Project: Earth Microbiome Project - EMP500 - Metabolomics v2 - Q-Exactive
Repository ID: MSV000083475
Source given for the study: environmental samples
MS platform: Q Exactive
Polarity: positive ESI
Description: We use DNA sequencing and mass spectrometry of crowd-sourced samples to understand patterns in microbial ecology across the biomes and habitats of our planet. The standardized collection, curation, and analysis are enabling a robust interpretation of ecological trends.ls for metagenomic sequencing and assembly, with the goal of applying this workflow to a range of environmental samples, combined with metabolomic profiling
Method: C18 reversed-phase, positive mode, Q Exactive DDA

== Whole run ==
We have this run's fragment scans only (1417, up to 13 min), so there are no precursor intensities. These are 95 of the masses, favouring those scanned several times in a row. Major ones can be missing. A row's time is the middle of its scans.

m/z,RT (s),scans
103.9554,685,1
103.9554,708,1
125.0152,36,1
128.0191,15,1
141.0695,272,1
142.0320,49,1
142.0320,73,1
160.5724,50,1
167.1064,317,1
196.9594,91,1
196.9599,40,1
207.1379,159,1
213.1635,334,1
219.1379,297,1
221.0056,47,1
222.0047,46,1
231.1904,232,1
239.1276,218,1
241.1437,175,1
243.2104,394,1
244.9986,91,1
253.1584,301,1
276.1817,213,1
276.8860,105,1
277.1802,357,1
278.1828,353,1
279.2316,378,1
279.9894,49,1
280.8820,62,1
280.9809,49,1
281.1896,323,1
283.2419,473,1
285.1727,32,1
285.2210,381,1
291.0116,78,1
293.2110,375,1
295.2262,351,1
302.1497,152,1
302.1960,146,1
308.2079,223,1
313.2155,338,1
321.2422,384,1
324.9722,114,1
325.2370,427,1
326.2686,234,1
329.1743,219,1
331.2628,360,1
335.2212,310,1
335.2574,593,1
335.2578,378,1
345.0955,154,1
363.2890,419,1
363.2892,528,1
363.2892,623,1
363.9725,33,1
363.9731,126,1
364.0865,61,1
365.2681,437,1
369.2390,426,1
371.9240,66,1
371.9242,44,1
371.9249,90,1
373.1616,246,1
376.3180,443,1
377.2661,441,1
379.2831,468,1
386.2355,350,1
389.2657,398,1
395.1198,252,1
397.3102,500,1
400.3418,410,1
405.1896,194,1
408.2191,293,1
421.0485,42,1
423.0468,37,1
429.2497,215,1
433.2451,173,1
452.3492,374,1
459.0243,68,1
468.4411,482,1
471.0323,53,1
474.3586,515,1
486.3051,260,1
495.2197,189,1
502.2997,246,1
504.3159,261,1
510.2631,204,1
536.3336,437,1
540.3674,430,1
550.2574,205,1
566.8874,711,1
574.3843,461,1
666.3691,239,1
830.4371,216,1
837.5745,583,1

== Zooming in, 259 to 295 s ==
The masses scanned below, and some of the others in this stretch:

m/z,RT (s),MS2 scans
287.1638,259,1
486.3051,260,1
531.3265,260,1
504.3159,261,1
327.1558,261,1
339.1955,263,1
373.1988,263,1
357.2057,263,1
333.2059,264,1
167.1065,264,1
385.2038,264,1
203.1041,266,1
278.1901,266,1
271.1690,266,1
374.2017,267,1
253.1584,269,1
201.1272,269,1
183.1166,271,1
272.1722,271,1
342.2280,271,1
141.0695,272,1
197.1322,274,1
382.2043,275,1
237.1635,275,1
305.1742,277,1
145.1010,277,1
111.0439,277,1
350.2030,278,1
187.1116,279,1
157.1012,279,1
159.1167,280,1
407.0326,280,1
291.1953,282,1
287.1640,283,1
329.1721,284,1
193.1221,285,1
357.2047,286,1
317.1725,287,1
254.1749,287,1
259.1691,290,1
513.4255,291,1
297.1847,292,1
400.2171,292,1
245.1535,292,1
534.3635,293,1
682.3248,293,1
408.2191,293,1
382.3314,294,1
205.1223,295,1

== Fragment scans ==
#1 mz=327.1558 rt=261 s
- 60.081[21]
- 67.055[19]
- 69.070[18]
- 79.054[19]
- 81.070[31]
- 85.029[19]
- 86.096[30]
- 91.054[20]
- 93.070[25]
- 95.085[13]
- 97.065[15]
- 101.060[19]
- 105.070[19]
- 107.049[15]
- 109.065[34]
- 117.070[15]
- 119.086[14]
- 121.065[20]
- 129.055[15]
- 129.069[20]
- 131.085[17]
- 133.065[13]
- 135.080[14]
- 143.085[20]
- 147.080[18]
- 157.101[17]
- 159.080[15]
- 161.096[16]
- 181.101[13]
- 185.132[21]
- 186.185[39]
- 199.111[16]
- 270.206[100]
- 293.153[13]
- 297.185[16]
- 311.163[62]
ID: Low-mass fragments fit 157.101 C12H13+, 143.085 C11H11+, 135.080 C9H11O+, 131.085 C10H11+, 129.069 C10H9+, 129.055 C6H9O3+, 121.065 C8H9O+, 119.086 C9H11+, 117.070 C9H9+, 109.065 C7H9O+, 107.049 C7H7O+, 105.070 C8H9+, 101.060 C5H9O2+, 97.065 C6H9O+, 95.085 C7H11+, 93.070 C7H9+, 91.054 C7H7+, 86.096 C5H12N+, 85.029 C4H5O2+, 81.070 C6H9+, 79.054 C6H7+, 69.070 C5H9+, 67.055 C5H7+, 60.081 C3H10N+. Commonly read as 91.054 (benzyl or tropylium), 86.096 (leucine or isoleucine immonium), 85.029 (the acylcarnitine marker), though other structures fit.

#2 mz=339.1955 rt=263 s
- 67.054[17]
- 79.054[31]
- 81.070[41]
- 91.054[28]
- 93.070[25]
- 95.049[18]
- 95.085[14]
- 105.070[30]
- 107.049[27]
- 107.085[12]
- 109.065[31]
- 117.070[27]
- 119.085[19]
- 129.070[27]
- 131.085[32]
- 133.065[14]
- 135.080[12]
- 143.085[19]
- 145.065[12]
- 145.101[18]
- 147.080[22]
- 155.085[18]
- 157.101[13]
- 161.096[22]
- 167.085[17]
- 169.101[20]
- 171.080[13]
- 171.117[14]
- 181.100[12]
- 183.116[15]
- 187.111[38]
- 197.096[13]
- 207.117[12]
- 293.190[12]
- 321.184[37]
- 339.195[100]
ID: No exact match. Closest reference: Canrenoic acid, CC12CCC(=O)C=C1C=CC1C2CCC2(C)C1CCC2(O)CCC(=O)O ([M+H-H2O]+ 341.2111), shifted by -2.0157 (-H2). Ion formula C22H27O3+. The formula is firmer than the structure.
Assigned peaks: 67.054 = C5H7+; 79.054 = C6H7+; 81.070 = C6H9+; 91.054 = C7H7+; 93.070 = C7H9+; 95.049 = C6H7O+; 95.085 = C7H11+; 105.070 = C8H9+; 107.049 = C7H7O+; 107.085 = C8H11+; 109.065 = C7H9O+; 117.070 = C9H9+; 119.085 = C9H11+; 129.070 = C10H9+; 131.085 = C10H11+; 133.065 = C9H9O+; 135.080 = C9H11O+; 143.085 = C11H11+; 145.065 = C10H9O+; 145.101 = C11H13+; 147.080 = C10H11O+; 155.085 = C12H11+; 157.101 = C12H13+; 161.096 = C11H13O+; 167.085 = C13H11+; 169.101 = C13H13+; 171.080 = C12H11O+; 171.117 = C13H15+; 181.100 = C14H13+; 183.116 = C14H15+; 187.111 = C13H15O+; 197.096 = C14H13O+; 207.117 = C16H15+; 321.184 = C22H25O2+; 339.195 = C22H27O3+ (precursor)

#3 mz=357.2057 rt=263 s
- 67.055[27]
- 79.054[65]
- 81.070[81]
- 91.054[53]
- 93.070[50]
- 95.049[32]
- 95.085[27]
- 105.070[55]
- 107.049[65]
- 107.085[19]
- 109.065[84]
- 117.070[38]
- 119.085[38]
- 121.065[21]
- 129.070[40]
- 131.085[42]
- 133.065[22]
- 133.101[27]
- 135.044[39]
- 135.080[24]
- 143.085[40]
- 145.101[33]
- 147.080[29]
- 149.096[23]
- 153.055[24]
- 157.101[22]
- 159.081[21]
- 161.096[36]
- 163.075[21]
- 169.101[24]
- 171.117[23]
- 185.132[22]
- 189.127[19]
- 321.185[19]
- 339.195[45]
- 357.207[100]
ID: Composition C22H29O4+; not identified further.
Assigned peaks: 67.055 = C5H7+; 79.054 = C6H7+; 81.070 = C6H9+; 91.054 = C7H7+; 93.070 = C7H9+; 95.049 = C6H7O+; 95.085 = C7H11+; 105.070 = C8H9+; 107.049 = C7H7O+; 107.085 = C8H11+; 109.065 = C7H9O+; 117.070 = C9H9+; 119.085 = C9H11+; 121.065 = C8H9O+; 129.070 = C10H9+; 131.085 = C10H11+; 133.065 = C9H9O+; 133.101 = C10H13+; 135.044 = C8H7O2+; 135.080 = C9H11O+; 143.085 = C11H11+; 145.101 = C11H13+; 147.080 = C10H11O+; 149.096 = C10H13O+; 153.055 = C8H9O3+; 157.101 = C12H13+; 159.081 = C11H11O+; 161.096 = C11H13O+; 163.075 = C10H11O2+; 169.101 = C13H13+; 171.117 = C13H15+; 185.132 = C14H17+; 189.127 = C13H17O+; 321.185 = C22H25O2+; 339.195 = C22H27O3+; 357.207 = C22H29O4+ (precursor)

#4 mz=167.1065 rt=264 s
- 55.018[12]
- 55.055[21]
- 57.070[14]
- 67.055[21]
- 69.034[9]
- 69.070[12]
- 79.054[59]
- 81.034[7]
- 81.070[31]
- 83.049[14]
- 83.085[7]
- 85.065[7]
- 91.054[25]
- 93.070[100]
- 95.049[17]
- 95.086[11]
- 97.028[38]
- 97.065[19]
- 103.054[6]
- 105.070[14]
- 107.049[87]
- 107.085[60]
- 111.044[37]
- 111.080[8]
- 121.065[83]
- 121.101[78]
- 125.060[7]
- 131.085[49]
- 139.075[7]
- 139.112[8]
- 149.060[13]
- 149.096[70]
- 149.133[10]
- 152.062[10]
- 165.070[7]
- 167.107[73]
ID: C10H15O2+; most likely C10H14O2 as [M+H]+. No structure assigned.
Assigned peaks: 55.018 = C3H3O+; 55.055 = C4H7+; 57.070 = C4H9+; 67.055 = C5H7+; 69.034 = C4H5O+; 69.070 = C5H9+; 79.054 = C6H7+; 81.034 = C5H5O+; 81.070 = C6H9+; 83.049 = C5H7O+; 83.085 = C6H11+; 85.065 = C5H9O+; 91.054 = C7H7+; 93.070 = C7H9+; 95.049 = C6H7O+; 95.086 = C7H11+; 97.028 = C5H5O2+; 97.065 = C6H9O+; 103.054 = C8H7+; 105.070 = C8H9+; 107.049 = C7H7O+; 107.085 = C8H11+; 111.044 = C6H7O2+; 111.080 = C7H11O+; 121.065 = C8H9O+; 121.101 = C9H13+; 125.060 = C7H9O2+; 131.085 = C10H11+; 139.075 = C8H11O2+; 139.112 = C9H15O+; 149.096 = C10H13O+; 167.107 = C10H15O2+ (precursor)

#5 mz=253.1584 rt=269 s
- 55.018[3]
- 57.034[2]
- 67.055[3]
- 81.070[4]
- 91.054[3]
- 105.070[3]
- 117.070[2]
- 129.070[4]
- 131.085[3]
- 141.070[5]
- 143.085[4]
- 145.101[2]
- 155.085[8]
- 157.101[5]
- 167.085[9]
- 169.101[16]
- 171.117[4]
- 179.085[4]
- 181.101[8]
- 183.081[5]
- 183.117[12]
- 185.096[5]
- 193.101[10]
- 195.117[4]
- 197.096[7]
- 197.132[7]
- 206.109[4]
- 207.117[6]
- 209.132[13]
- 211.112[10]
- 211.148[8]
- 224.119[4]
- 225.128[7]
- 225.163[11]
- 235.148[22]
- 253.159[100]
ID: Composition C18H21O+; not identified further.
Assigned peaks: 55.018 = C3H3O+; 57.034 = C3H5O+; 67.055 = C5H7+; 81.070 = C6H9+; 91.054 = C7H7+; 105.070 = C8H9+; 117.070 = C9H9+; 129.070 = C10H9+; 131.085 = C10H11+; 141.070 = C11H9+; 143.085 = C11H11+; 145.101 = C11H13+; 155.085 = C12H11+; 157.101 = C12H13+; 167.085 = C13H11+; 169.101 = C13H13+; 171.117 = C13H15+; 179.085 = C14H11+; 181.101 = C14H13+; 183.081 = C13H11O+; 183.117 = C14H15+; 185.096 = C13H13O+; 193.101 = C15H13+; 195.117 = C15H15+; 197.096 = C14H13O+; 197.132 = C15H17+; 206.109 = C16H14+•; 207.117 = C16H15+; 209.132 = C16H17+; 211.112 = C15H15O+; 211.148 = C16H19+; 224.119 = C16H16O+•; 225.128 = C16H17O+; 225.163 = C17H21+; 235.148 = C18H19+; 253.159 = C18H21O+ (precursor)

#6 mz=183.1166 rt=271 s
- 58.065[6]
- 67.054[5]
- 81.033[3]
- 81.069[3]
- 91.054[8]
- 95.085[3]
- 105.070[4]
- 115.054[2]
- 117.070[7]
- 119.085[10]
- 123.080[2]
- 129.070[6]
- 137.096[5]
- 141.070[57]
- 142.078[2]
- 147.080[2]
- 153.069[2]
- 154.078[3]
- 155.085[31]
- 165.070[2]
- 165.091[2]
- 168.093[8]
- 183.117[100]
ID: Composition C14H15+; not identified further.
Assigned peaks: 67.054 = C5H7+; 81.069 = C6H9+; 91.054 = C7H7+; 95.085 = C7H11+; 105.070 = C8H9+; 117.070 = C9H9+; 119.085 = C9H11+; 129.070 = C10H9+; 141.070 = C11H9+; 153.069 = C12H9+; 155.085 = C12H11+; 168.093 = C13H12+•; 183.117 = C14H15+ (precursor)

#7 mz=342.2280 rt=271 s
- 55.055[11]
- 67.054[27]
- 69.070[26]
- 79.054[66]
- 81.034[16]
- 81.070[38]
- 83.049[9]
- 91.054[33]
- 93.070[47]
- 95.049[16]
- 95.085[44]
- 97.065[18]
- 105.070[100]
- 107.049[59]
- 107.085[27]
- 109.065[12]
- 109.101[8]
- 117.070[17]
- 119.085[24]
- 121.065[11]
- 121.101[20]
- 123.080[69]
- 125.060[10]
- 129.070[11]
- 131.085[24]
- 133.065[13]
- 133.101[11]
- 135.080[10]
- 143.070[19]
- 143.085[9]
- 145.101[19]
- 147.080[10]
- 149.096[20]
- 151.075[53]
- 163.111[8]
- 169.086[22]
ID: C18H32NO5+; most likely C18H28O5 as [M+NH4]+. No structure assigned.
Assigned peaks: 55.055 = C4H7+; 67.054 = C5H7+; 69.070 = C5H9+; 79.054 = C6H7+; 81.034 = C5H5O+; 81.070 = C6H9+; 83.049 = C5H7O+; 91.054 = C7H7+; 93.070 = C7H9+; 95.049 = C6H7O+; 95.085 = C7H11+; 97.065 = C6H9O+; 105.070 = C8H9+; 107.049 = C7H7O+; 107.085 = C8H11+; 109.065 = C7H9O+; 109.101 = C8H13+; 117.070 = C9H9+; 119.085 = C9H11+; 121.065 = C8H9O+; 121.101 = C9H13+; 123.080 = C8H11O+; 125.060 = C7H9O2+; 129.070 = C10H9+; 131.085 = C10H11+; 133.065 = C9H9O+; 133.101 = C10H13+; 135.080 = C9H11O+; 143.070 = C7H11O3+; 143.085 = C11H11+; 145.101 = C11H13+; 147.080 = C10H11O+; 149.096 = C10H13O+; 151.075 = C9H11O2+; 163.111 = C11H15O+; 169.086 = C9H13O3+

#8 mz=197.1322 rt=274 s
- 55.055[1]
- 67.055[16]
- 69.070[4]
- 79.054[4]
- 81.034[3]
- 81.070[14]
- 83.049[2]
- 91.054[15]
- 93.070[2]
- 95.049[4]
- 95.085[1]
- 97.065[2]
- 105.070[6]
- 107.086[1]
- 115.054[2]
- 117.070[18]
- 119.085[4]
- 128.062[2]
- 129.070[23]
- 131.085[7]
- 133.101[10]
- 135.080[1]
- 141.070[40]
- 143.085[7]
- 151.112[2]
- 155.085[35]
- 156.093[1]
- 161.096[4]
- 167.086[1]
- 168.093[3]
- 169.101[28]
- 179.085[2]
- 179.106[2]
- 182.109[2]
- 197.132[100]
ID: Composition C15H17+; not identified further.
Assigned peaks: 67.055 = C5H7+; 69.070 = C5H9+; 79.054 = C6H7+; 81.070 = C6H9+; 91.054 = C7H7+; 93.070 = C7H9+; 105.070 = C8H9+; 115.054 = C9H7+; 117.070 = C9H9+; 119.085 = C9H11+; 129.070 = C10H9+; 131.085 = C10H11+; 133.101 = C10H13+; 141.070 = C11H9+; 143.085 = C11H11+; 155.085 = C12H11+; 169.101 = C13H13+; 197.132 = C15H17+ (precursor)

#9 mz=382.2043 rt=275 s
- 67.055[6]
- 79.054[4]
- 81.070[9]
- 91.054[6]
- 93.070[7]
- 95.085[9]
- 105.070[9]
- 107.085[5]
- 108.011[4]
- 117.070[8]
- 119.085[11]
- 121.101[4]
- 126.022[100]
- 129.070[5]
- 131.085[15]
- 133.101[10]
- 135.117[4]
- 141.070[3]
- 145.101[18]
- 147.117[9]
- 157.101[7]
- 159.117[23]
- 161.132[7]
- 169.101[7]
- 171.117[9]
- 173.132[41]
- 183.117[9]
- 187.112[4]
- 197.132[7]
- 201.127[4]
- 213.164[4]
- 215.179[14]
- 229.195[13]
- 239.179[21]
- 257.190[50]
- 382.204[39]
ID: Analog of FA 20:5 amide of taurine; mass difference -28.0313, -C2H4. Formula C20H31NO4S, [M+H]+. Suggests C2H4 fewer (chain two carbons shorter). The formula is firmer than the structure.
Assigned peaks: 67.055 = C5H7+; 79.054 = C6H7+; 81.070 = C6H9+; 91.054 = C7H7+; 93.070 = C7H9+; 95.085 = C7H11+; 105.070 = C8H9+; 107.085 = C8H11+; 117.070 = C9H9+; 119.085 = C9H11+; 121.101 = C9H13+; 126.022 = C2H8NO3S+; 129.070 = C10H9+; 131.085 = C10H11+; 133.101 = C10H13+; 135.117 = C10H15+; 141.070 = C11H9+; 145.101 = C11H13+; 147.117 = C11H15+; 157.101 = C12H13+; 159.117 = C12H15+; 161.132 = C12H17+; 169.101 = C13H13+; 171.117 = C13H15+; 173.132 = C13H17+; 183.117 = C14H15+; 197.132 = C15H17+; 201.127 = C14H17O+; 213.164 = C16H21+; 215.179 = C16H23+; 239.179 = C18H23+; 257.190 = C18H25O+; 382.204 = C20H32NO4S+ (precursor)

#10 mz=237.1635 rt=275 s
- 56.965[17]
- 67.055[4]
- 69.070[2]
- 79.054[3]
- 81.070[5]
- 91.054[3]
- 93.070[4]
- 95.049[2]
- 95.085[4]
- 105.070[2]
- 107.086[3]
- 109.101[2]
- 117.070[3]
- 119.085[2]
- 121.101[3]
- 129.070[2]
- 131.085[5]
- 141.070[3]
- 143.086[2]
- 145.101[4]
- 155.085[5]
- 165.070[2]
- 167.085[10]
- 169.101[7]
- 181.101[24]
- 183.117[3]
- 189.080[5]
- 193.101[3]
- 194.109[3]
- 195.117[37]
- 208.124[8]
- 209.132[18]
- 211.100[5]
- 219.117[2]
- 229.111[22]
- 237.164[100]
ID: Composition C18H21+; not identified further.
Assigned peaks: 67.055 = C5H7+; 69.070 = C5H9+; 79.054 = C6H7+; 81.070 = C6H9+; 91.054 = C7H7+; 93.070 = C7H9+; 95.085 = C7H11+; 105.070 = C8H9+; 107.086 = C8H11+; 109.101 = C8H13+; 117.070 = C9H9+; 119.085 = C9H11+; 121.101 = C9H13+; 129.070 = C10H9+; 131.085 = C10H11+; 141.070 = C11H9+; 143.086 = C11H11+; 145.101 = C11H13+; 155.085 = C12H11+; 165.070 = C13H9+; 167.085 = C13H11+; 169.101 = C13H13+; 181.101 = C14H13+; 183.117 = C14H15+; 193.101 = C15H13+; 195.117 = C15H15+; 208.124 = C16H16+•; 209.132 = C16H17+; 237.164 = C18H21+ (precursor)

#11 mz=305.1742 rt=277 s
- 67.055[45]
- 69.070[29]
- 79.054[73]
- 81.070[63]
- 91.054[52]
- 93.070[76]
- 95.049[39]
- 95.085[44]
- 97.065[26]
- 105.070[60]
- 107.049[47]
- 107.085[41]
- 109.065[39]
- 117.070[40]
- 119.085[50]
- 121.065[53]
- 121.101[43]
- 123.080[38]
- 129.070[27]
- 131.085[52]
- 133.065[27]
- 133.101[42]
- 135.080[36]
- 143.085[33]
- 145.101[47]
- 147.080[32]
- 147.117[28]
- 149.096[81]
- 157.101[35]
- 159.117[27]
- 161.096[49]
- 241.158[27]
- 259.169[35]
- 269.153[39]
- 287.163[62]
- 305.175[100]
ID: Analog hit: 12,15-dihydroxy-7-methyl-8-oxabicyclo[11.3.0]hexadeca-2,10-dien-9-one | CC1CCCC=CC2CC(O)CC2C(O)C=CC(=O)O1 | [M+H-H2O]+ | delta +42.0106 | +C2H2O. Ion formula C18H25O4+. The link is tentative.
Assigned peaks: 67.055 = C5H7+; 69.070 = C5H9+; 79.054 = C6H7+; 81.070 = C6H9+; 91.054 = C7H7+; 93.070 = C7H9+; 95.049 = C6H7O+; 95.085 = C7H11+; 97.065 = C6H9O+; 105.070 = C8H9+; 107.049 = C7H7O+; 107.085 = C8H11+; 109.065 = C7H9O+; 117.070 = C9H9+; 119.085 = C9H11+; 121.065 = C8H9O+; 121.101 = C9H13+; 123.080 = C8H11O+; 129.070 = C10H9+; 131.085 = C10H11+; 133.065 = C9H9O+; 133.101 = C10H13+; 135.080 = C9H11O+; 143.085 = C11H11+; 145.101 = C11H13+; 147.080 = C10H11O+; 147.117 = C11H15+; 149.096 = C10H13O+; 157.101 = C12H13+; 159.117 = C12H15+; 161.096 = C11H13O+; 241.158 = C17H21O+; 259.169 = C17H23O2+; 269.153 = C18H21O2+; 305.175 = C18H25O4+ (precursor)

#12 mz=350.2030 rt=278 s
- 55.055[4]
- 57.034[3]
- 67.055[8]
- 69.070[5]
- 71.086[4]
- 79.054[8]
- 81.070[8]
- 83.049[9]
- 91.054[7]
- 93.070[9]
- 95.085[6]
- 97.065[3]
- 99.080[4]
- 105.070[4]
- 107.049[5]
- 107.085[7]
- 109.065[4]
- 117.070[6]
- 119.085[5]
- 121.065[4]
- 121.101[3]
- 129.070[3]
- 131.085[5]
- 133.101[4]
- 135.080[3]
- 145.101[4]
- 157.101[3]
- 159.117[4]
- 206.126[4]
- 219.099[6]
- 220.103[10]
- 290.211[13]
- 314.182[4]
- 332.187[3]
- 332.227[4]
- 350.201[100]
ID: Losses from the precursor: 2 H2O to 314.182. Low-mass fragments fit 145.101 C11H13+, 135.080 C9H11O+, 133.101 C10H13+, 131.085 C10H11+, 129.070 C10H9+, 121.101 C9H13+, 121.065 C8H9O+, 119.085 C9H11+, 117.070 C9H9+, 109.065 C7H9O+, 107.085 C8H11+, 107.049 C7H7O+, 105.070 C8H9+, 99.080 C6H11O+, 97.065 C6H9O+, 95.085 C7H11+, 93.070 C7H9+, 91.054 C7H7+, 83.049 C5H7O+, 81.070 C6H9+, 79.054 C6H7+, 71.086 C5H11+, 69.070 C5H9+, 67.055 C5H7+, 57.034 C3H5O+. Commonly read as 91.054 (benzyl or tropylium), though other structures fit.

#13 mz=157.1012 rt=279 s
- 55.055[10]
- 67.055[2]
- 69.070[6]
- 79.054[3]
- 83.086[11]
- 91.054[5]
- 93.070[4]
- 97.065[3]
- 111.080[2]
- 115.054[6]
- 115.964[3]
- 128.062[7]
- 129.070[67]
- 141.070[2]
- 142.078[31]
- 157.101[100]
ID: Composition C12H13+; not identified further.
Assigned peaks: 55.055 = C4H7+; 69.070 = C5H9+; 79.054 = C6H7+; 91.054 = C7H7+; 93.070 = C7H9+; 115.054 = C9H7+; 129.070 = C10H9+; 142.078 = C11H10+•; 157.101 = C12H13+ (precursor)

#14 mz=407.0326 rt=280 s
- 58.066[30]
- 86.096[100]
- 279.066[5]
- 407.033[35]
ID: C15H25Br2N2O+; most likely C15H24Br2N2O as [M+H]+. No structure assigned.
Structure candidates for C15H24Br2N2O [M+H]+, most likely first: Aplysamine-1, CN(C)CCCOc1c(Br)cc(CCN(C)C)cc1Br 0.46; none of these 0.54
Assigned peaks: 58.066 = C3H8N+; 86.096 = C5H12N+; 407.033 = C15H25Br2N2O+ (precursor)

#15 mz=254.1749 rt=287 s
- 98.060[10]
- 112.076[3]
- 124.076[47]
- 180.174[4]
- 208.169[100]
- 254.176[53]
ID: C14H24NO3+; most likely C14H23NO3 as [M+H]+. No structure assigned.
Assigned peaks: 98.060 = C5H8NO+; 124.076 = C7H10NO+; 180.174 = C12H22N+; 208.169 = C13H22NO+; 254.176 = C14H24NO3+ (precursor)

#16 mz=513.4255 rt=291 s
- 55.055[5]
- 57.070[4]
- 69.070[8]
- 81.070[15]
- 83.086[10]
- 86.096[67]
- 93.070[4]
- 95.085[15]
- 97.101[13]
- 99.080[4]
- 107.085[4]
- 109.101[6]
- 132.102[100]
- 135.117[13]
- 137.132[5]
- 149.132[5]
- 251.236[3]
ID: Composition C29H57N2O5+; not identified further.
Assigned peaks: 55.055 = C4H7+; 69.070 = C5H9+; 81.070 = C6H9+; 83.086 = C6H11+; 86.096 = C5H12N+; 95.085 = C7H11+; 97.101 = C7H13+; 107.085 = C8H11+; 109.101 = C8H13+; 132.102 = C6H14NO2+; 135.117 = C10H15+; 137.132 = C10H17+; 149.132 = C11H17+

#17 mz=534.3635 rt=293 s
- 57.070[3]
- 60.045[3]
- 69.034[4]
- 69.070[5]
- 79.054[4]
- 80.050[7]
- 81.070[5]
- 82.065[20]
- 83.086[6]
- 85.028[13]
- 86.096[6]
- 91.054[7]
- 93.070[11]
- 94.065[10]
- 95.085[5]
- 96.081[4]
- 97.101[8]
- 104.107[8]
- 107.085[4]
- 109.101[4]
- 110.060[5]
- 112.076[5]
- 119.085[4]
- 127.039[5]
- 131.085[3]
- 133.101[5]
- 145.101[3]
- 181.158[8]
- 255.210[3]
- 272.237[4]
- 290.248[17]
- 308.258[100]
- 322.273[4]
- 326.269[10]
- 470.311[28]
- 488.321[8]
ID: Best ion formula, uncertain: C27H52NO9+.
Assigned peaks: 69.070 = C5H9+; 81.070 = C6H9+; 83.086 = C6H11+; 85.028 = C4H5O2+; 91.054 = C7H7+; 93.070 = C7H9+; 95.085 = C7H11+; 97.101 = C7H13+; 107.085 = C8H11+; 109.101 = C8H13+; 119.085 = C9H11+; 127.039 = C6H7O3+; 133.101 = C10H13+; 181.158 = C12H21O+; 272.237 = C19H30N+; 290.248 = C19H32NO+; 308.258 = C19H34NO2+; 326.269 = C19H36NO3+; 470.311 = C25H44NO7+; 488.321 = C25H46NO8+

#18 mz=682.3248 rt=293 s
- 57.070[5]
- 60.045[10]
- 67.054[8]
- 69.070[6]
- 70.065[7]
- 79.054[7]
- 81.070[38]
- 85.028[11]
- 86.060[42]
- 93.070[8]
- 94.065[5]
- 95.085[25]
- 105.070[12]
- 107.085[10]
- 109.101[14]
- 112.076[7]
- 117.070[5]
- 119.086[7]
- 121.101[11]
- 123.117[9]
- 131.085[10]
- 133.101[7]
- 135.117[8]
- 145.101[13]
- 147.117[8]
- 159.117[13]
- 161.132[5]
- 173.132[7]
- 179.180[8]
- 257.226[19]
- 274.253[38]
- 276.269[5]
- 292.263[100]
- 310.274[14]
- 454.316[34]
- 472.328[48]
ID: Low-mass fragments fit 173.132 C13H17+, 159.117 C12H15+, 147.117 C11H15+, 145.101 C11H13+, 135.117 C10H15+, 133.101 C10H13+, 131.085 C10H11+, 123.117 C9H15+, 121.101 C9H13+, 119.086 C9H11+, 112.076 C6H10NO+, 109.101 C8H13+, 107.085 C8H11+, 105.070 C8H9+, 95.085 C7H11+, 94.065 C6H8N+, 93.070 C7H9+, 86.060 C4H8NO+, 85.028 C4H5O2+, 81.070 C6H9+, 79.054 C6H7+, 70.065 C4H8N+, 69.070 C5H9+, 67.054 C5H7+, 60.045 C2H6NO+, 57.070 C4H9+.

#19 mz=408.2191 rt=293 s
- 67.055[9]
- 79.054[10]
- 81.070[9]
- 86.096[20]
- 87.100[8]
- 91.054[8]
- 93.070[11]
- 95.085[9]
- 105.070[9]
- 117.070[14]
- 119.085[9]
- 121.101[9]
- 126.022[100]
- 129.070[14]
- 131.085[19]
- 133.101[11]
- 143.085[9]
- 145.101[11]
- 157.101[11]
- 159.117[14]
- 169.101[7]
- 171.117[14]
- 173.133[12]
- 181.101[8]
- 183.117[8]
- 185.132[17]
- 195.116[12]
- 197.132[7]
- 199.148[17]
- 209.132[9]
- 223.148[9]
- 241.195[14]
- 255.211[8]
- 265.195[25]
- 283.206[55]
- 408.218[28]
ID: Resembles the [M+H]+ spectrum of FA 20:5 amide of taurine (m/z 410.2360); the precursor differs by -H2. Likely C22H33NO4S, observed as [M+H]+. Likely change: two fewer hydrogens (one more ring or double bond). The link is tentative.
Assigned peaks: 79.054 = C6H7+; 81.070 = C6H9+; 91.054 = C7H7+; 93.070 = C7H9+; 95.085 = C7H11+; 105.070 = C8H9+; 117.070 = C9H9+; 119.085 = C9H11+; 121.101 = C9H13+; 126.022 = C2H8NO3S+; 129.070 = C10H9+; 131.085 = C10H11+; 133.101 = C10H13+; 143.085 = C11H11+; 145.101 = C11H13+; 157.101 = C12H13+; 159.117 = C12H15+; 169.101 = C13H13+; 171.117 = C13H15+; 173.133 = C13H17+; 181.101 = C14H13+; 183.117 = C14H15+; 185.132 = C14H17+; 195.116 = C15H15+; 197.132 = C15H17+; 199.148 = C15H19+; 209.132 = C16H17+; 223.148 = C17H19+; 241.195 = C18H25+; 265.195 = C20H25+; 283.206 = C20H27O+; 408.218 = C22H34NO4S+ (precursor)

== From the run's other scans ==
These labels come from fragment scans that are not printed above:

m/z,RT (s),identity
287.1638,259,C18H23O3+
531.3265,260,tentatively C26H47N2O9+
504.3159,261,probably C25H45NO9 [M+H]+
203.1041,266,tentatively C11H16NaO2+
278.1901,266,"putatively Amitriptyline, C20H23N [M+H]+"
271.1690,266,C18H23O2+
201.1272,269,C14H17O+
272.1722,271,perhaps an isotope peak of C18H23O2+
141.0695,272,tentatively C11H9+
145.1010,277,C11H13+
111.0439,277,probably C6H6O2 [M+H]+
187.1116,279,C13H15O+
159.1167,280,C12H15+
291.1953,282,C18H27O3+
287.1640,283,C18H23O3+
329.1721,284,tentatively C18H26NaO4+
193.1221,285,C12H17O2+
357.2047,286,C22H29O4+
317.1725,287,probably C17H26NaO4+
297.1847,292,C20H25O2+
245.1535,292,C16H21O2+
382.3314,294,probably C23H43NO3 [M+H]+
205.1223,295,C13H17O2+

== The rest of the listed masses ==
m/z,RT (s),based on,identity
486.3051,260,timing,probably [M+H-H2O]+ of the molecule that gives 504.3159 (C25H45NO9)
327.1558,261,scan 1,unknown
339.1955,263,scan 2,C22H27O3+
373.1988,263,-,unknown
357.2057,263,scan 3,C22H29O4+
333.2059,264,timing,probably [2M+H]+ of the molecule that gives 167.1065 (C10H14O2)
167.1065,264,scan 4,probably C10H14O2 [M+H]+
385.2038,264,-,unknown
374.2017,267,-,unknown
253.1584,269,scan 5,C18H21O+
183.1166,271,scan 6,C14H15+
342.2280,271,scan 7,probably C18H28O5 [M+NH4]+
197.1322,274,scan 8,C15H17+
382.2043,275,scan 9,probably C20H31NO4S [M+H]+
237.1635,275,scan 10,C18H21+
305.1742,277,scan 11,C18H25O4+
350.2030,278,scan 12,unknown
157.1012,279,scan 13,C12H13+
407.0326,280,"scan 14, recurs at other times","probably C15H24Br2N2O [M+H]+ (perhaps background, or a peak's tail)"
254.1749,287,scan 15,probably C14H23NO3 [M+H]+
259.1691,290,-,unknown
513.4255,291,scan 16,C29H57N2O5+
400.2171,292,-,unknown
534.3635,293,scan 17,tentatively C27H52NO9+
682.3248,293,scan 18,unknown
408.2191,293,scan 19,probably C22H33NO4S [M+H]+

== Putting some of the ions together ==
- At 261 s, 2 masses probably come from one molecule, C25H45NO9: 504.3159 [M+H]+ and 486.3051 [M+H-H2O]+.
- At 264 s, 2 masses probably come from one molecule, C10H14O2: 167.1065 [M+H]+ and 333.2059 [2M+H]+.